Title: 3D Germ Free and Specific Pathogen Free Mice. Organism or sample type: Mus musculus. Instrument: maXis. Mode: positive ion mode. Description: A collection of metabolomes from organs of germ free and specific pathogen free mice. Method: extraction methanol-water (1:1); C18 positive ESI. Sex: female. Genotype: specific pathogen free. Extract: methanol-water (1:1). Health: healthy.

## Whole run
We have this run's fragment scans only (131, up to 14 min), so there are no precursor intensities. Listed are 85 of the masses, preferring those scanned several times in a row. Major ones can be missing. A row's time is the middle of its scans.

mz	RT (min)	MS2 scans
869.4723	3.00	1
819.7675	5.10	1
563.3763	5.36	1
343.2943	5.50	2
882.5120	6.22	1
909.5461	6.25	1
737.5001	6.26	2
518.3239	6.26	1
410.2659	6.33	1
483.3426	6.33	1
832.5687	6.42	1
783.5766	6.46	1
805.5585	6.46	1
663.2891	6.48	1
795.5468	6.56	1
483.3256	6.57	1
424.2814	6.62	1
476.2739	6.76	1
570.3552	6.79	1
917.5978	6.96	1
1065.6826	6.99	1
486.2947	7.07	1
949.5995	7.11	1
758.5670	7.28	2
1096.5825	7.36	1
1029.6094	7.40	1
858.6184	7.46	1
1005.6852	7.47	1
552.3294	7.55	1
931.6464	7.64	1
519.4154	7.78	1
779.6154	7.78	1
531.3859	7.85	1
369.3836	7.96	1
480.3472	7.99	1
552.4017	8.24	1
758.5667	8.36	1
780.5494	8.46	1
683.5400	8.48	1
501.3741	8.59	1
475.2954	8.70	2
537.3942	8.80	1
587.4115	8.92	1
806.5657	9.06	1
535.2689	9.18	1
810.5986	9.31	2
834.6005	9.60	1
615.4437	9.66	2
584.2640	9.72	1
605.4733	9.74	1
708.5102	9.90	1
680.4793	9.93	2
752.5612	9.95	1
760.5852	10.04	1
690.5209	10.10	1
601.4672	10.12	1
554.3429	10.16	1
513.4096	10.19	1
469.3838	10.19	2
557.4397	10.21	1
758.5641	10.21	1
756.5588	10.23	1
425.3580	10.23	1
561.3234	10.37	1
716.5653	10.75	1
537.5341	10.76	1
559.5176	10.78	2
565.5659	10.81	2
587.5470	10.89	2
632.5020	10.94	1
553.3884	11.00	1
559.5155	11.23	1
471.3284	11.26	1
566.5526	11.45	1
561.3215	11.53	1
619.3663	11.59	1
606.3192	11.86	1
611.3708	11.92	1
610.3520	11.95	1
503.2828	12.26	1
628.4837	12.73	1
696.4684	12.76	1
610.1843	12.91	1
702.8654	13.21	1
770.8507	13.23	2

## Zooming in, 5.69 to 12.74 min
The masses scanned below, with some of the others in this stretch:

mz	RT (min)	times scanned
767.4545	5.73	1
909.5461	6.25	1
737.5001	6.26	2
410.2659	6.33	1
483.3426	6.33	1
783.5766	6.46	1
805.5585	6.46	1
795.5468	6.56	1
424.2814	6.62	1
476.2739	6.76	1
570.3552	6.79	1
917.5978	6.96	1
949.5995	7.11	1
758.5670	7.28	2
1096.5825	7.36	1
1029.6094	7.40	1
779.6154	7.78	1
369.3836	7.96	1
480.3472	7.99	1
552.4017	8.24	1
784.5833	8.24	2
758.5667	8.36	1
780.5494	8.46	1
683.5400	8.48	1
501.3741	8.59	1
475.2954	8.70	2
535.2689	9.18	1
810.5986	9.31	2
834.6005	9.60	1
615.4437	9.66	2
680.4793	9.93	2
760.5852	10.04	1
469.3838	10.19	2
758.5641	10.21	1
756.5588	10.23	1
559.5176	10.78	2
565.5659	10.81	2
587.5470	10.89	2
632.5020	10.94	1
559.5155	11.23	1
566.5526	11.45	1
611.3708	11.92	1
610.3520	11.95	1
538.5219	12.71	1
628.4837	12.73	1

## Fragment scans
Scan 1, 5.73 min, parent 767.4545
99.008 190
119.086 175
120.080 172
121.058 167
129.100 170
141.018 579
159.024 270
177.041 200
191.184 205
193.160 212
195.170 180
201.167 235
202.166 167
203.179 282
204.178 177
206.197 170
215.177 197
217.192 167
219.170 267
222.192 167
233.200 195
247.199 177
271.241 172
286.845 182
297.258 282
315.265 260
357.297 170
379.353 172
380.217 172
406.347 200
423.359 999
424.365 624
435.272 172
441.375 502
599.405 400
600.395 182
By mass alone: 120.080 C8H10N+, 119.086 C9H11+, 99.008 C4H3O3+. Possible markers: 120.080 (phenylalanine immonium).

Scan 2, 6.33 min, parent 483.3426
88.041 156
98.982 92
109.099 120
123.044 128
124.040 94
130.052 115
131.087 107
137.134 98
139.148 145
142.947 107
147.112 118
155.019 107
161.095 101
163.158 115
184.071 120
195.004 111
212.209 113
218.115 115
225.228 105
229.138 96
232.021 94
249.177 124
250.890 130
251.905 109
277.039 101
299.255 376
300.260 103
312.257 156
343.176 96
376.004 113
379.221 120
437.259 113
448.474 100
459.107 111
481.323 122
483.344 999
By mass alone: 147.112 C6H15N2O2+, 139.148 C10H19+, 124.040 C6H6NO2+.

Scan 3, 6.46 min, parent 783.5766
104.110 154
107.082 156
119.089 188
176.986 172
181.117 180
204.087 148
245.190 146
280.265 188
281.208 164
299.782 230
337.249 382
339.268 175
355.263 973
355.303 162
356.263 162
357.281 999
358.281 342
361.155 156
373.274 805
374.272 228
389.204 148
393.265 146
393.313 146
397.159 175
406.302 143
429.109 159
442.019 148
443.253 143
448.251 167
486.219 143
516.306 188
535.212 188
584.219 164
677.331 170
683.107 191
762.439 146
Ion formula probably C48H79O8+. Some main peaks are unassigned, so the spectrum may be mixed.

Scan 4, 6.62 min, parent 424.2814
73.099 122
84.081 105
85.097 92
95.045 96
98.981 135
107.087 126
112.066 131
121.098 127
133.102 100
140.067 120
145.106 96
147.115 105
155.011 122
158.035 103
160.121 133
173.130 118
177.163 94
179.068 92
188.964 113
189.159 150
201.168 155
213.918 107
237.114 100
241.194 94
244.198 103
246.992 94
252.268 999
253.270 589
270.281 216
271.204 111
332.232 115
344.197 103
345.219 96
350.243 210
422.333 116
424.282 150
Ion formula probably C20H43NO6P+. A better scan would help confirm this.

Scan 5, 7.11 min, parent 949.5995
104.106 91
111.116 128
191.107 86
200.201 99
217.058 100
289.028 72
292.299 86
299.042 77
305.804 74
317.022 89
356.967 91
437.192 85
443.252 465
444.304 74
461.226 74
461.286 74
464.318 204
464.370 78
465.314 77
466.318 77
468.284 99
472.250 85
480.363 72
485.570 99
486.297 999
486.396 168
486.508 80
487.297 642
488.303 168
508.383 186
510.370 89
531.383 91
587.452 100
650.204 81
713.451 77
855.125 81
Tentatively the lipid LPE O-18:2 (C23H46NO6P, [2M+Na]+). Another ion of the same compound would help confirm this.
Fragment ions: m/z 104.106 C5H14NO+; m/z 111.116 C8H15+; m/z 191.107 C12H15O2+; m/z 200.201 C12H26NO+; m/z 464.370 C26H51NNaO4+

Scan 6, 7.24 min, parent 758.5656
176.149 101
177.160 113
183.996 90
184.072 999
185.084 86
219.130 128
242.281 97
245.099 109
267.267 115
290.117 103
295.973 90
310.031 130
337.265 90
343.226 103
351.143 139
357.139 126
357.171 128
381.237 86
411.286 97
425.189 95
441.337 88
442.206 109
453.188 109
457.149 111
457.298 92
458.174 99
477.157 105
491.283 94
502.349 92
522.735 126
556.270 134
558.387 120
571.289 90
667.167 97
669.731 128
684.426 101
Fragments are those of a phosphatidylcholine. Mass fits PC 34:2, C42H80NO8P, as [M+H]+.
Fragment ions: m/z 267.267 C18H35O+; m/z 357.171 C21H25O5+; m/z 411.286 C20H44O6P+; m/z 502.349 C23H53NO8P+

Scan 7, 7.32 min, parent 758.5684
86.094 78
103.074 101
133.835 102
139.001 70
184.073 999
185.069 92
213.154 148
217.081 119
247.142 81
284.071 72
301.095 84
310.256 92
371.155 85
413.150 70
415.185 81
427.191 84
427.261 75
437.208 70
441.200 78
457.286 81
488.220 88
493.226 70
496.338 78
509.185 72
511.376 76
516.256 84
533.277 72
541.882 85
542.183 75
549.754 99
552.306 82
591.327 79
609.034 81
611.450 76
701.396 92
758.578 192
Lipid: PC 34:2 (C42H80NO8P, [M+H]+).
Fragment ions: m/z 184.073 C5H15NO4P+; m/z 427.261 C23H40O5P+; m/z 496.338 C24H51NO7P+; m/z 511.376 C26H56O7P+; m/z 758.578 precursor

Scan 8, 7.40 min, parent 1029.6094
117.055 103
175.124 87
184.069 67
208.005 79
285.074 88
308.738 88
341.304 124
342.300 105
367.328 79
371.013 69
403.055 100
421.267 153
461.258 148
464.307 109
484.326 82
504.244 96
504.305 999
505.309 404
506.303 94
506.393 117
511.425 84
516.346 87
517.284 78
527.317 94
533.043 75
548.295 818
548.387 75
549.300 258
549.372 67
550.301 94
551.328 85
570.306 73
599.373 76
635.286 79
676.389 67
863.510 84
By mass alone: 117.055 C5H9O3+.

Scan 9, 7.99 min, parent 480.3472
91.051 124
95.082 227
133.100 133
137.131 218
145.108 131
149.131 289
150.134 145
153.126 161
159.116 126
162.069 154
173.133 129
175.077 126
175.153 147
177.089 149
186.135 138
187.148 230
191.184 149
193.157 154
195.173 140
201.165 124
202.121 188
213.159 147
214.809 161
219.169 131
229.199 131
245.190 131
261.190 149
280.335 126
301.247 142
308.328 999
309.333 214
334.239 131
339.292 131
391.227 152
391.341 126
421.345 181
Ion formula probably C24H51NO6P+. A better scan would help confirm this.

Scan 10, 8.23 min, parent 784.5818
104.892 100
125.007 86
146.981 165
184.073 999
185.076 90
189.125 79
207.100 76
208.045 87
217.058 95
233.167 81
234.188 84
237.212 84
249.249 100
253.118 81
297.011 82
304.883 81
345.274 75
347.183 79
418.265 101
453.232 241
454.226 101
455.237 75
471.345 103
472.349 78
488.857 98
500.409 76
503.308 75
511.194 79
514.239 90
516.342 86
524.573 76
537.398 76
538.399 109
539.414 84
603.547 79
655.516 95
Probably PC 36:3, C44H82NO8P, as [M+H]+.
Fragment ions: m/z 184.073 C5H15NO4P+; m/z 347.183 C13H32O8P+; m/z 471.345 C23H52O7P+; m/z 500.409 C32H54NO3+; m/z 516.342 C27H51NO6P+

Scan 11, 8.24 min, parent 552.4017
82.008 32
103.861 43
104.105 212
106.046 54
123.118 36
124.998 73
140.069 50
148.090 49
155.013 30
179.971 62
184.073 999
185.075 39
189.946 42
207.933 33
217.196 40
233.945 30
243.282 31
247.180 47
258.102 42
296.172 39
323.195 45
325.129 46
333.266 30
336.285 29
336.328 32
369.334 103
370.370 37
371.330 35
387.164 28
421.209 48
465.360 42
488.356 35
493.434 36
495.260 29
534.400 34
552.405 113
Tentatively the lipid LPC 20:0 (C28H58NO7P, [M+H]+).
Fragment ions: m/z 184.073 C5H15NO4P+; m/z 369.334 C23H45O3+; m/z 552.405 precursor

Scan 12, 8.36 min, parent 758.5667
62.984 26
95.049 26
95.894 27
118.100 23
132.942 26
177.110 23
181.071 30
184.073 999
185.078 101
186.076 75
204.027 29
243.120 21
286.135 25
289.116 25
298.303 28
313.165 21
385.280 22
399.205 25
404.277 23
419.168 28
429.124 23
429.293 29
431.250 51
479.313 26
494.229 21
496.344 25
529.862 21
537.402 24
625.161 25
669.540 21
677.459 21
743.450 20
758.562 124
Fragments are those of a phosphatidylcholine. Mass fits PC 34:2, C42H80NO8P, as [M+H]+. Sum composition; the individual chains are not resolved.
Fragment ions: m/z 184.073 C5H15NO4P+; m/z 758.562 precursor

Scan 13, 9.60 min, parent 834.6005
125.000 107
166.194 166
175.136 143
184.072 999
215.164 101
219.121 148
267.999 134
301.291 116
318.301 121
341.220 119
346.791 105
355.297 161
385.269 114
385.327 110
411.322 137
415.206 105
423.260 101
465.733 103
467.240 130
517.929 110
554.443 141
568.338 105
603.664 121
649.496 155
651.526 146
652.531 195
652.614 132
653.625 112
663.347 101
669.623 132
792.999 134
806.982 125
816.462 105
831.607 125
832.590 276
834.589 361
phosphatidylcholine; PC 40:6; C48H84NO8P; [M+H]+.
Fragment ions: m/z 125.000 C2H6O4P+; m/z 175.136 C12H17N+•; m/z 184.072 C5H15NO4P+; m/z 215.164 C12H23O3+; m/z 219.121 C10H19O5+; m/z 267.999 C10H7NO6P+; m/z 318.301 C18H40NO3+; m/z 341.220 C18H31NO5+•; m/z 411.322 C21H48O5P+; m/z 568.338 C30H51NO7P+; m/z 649.496 C39H70O5P+; m/z 653.625 C45H81O2+

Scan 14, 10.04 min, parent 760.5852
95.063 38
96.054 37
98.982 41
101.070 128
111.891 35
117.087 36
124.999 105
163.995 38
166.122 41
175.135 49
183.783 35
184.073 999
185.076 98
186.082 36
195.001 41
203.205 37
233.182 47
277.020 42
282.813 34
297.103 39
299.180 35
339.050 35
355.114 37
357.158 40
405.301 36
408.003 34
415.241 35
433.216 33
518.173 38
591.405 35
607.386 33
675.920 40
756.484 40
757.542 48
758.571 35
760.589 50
[M+H]+ of PC 34:1, C42H82NO8P (rule-based lipid annotation).
Fragment ions: m/z 124.999 C2H6O4P+; m/z 166.122 C10H16NO+; m/z 184.073 C5H15NO4P+; m/z 760.589 precursor

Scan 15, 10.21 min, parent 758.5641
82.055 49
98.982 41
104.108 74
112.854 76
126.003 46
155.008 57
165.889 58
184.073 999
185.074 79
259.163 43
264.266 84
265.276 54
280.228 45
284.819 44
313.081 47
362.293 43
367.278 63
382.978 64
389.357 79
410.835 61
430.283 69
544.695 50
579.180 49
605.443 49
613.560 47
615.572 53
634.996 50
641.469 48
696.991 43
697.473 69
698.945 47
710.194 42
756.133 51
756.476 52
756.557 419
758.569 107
Lipid: PC 34:2 (C42H80NO8P, [M+H]+).
Fragment ions: m/z 184.073 C5H15NO4P+; m/z 280.228 C17H30NO2+; m/z 615.572 C41H75O3+; m/z 641.469 C40H66O4P+; m/z 758.569 precursor

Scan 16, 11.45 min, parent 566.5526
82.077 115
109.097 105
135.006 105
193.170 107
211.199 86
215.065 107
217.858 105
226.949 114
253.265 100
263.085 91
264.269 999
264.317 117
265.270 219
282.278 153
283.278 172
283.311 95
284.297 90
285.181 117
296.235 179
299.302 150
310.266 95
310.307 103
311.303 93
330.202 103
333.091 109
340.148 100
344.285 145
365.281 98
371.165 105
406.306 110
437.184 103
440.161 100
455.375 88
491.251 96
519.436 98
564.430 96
Fragments are those of a ceramide. Mass fits Cer 18:1;O2/18:0, C36H71NO3, as [M+H]+.
Fragment ions: m/z 264.269 C18H34N+; m/z 282.278 C18H36NO+

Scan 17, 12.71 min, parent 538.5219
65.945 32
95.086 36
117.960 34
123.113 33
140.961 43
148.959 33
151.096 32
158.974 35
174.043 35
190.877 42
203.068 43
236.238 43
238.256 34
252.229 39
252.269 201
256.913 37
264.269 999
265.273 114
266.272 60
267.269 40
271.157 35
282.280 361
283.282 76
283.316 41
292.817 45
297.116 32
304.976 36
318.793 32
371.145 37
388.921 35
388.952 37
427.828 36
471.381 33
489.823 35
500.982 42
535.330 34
[M+H]+ of Cer 18:1;O2/16:0, C34H67NO3 (rule-based lipid annotation).
Fragment ions: m/z 236.238 C16H30N+; m/z 252.269 C17H34N+; m/z 264.269 C18H34N+; m/z 267.269 C18H35O+; m/z 282.280 C18H36NO+

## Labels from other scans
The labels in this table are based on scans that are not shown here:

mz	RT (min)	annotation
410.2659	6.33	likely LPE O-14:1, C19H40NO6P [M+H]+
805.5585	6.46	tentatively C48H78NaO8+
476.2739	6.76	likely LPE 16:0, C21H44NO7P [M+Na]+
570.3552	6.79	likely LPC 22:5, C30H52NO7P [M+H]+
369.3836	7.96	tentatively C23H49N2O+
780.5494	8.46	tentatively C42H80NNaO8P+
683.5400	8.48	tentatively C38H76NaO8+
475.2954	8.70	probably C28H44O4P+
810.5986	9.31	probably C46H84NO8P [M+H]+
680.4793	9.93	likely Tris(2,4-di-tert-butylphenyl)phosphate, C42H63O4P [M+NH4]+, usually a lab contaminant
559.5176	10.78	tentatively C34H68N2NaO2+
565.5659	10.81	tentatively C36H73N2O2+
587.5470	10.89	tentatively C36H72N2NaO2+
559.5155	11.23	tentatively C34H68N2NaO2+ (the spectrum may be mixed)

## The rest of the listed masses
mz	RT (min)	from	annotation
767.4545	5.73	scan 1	unlabelled
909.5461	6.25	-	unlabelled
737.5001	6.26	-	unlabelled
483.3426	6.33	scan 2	unlabelled
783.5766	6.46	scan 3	tentatively C48H79O8+ (the spectrum may be mixed)
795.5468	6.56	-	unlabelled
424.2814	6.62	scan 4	tentatively C20H43NO6P+
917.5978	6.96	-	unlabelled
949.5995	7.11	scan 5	tentatively LPE O-18:2, C23H46NO6P [2M+Na]+
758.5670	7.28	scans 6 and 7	PC 34:2, C42H80NO8P [M+H]+
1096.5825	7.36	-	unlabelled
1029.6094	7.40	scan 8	unlabelled
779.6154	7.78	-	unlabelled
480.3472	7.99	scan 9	tentatively C24H51NO6P+
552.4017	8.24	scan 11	tentatively LPC 20:0, C28H58NO7P [M+H]+
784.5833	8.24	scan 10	likely PC 36:3, C44H82NO8P [M+H]+
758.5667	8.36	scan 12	PC 34:2, C42H80NO8P [M+H]+
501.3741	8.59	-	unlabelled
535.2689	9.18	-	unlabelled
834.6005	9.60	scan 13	PC 40:6, C48H84NO8P [M+H]+
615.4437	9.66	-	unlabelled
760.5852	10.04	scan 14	PC 34:1, C42H82NO8P [M+H]+
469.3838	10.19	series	likely a PEG-type polymer or detergent, one of a series with steps of C2H4O
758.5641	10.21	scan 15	PC 34:2, C42H80NO8P [M+H]+
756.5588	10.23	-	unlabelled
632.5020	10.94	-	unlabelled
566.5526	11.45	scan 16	Cer 18:1;O2/18:0, C36H71NO3 [M+H]+
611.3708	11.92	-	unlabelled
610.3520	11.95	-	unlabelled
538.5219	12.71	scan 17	Cer 18:1;O2/16:0, C34H67NO3 [M+H]+
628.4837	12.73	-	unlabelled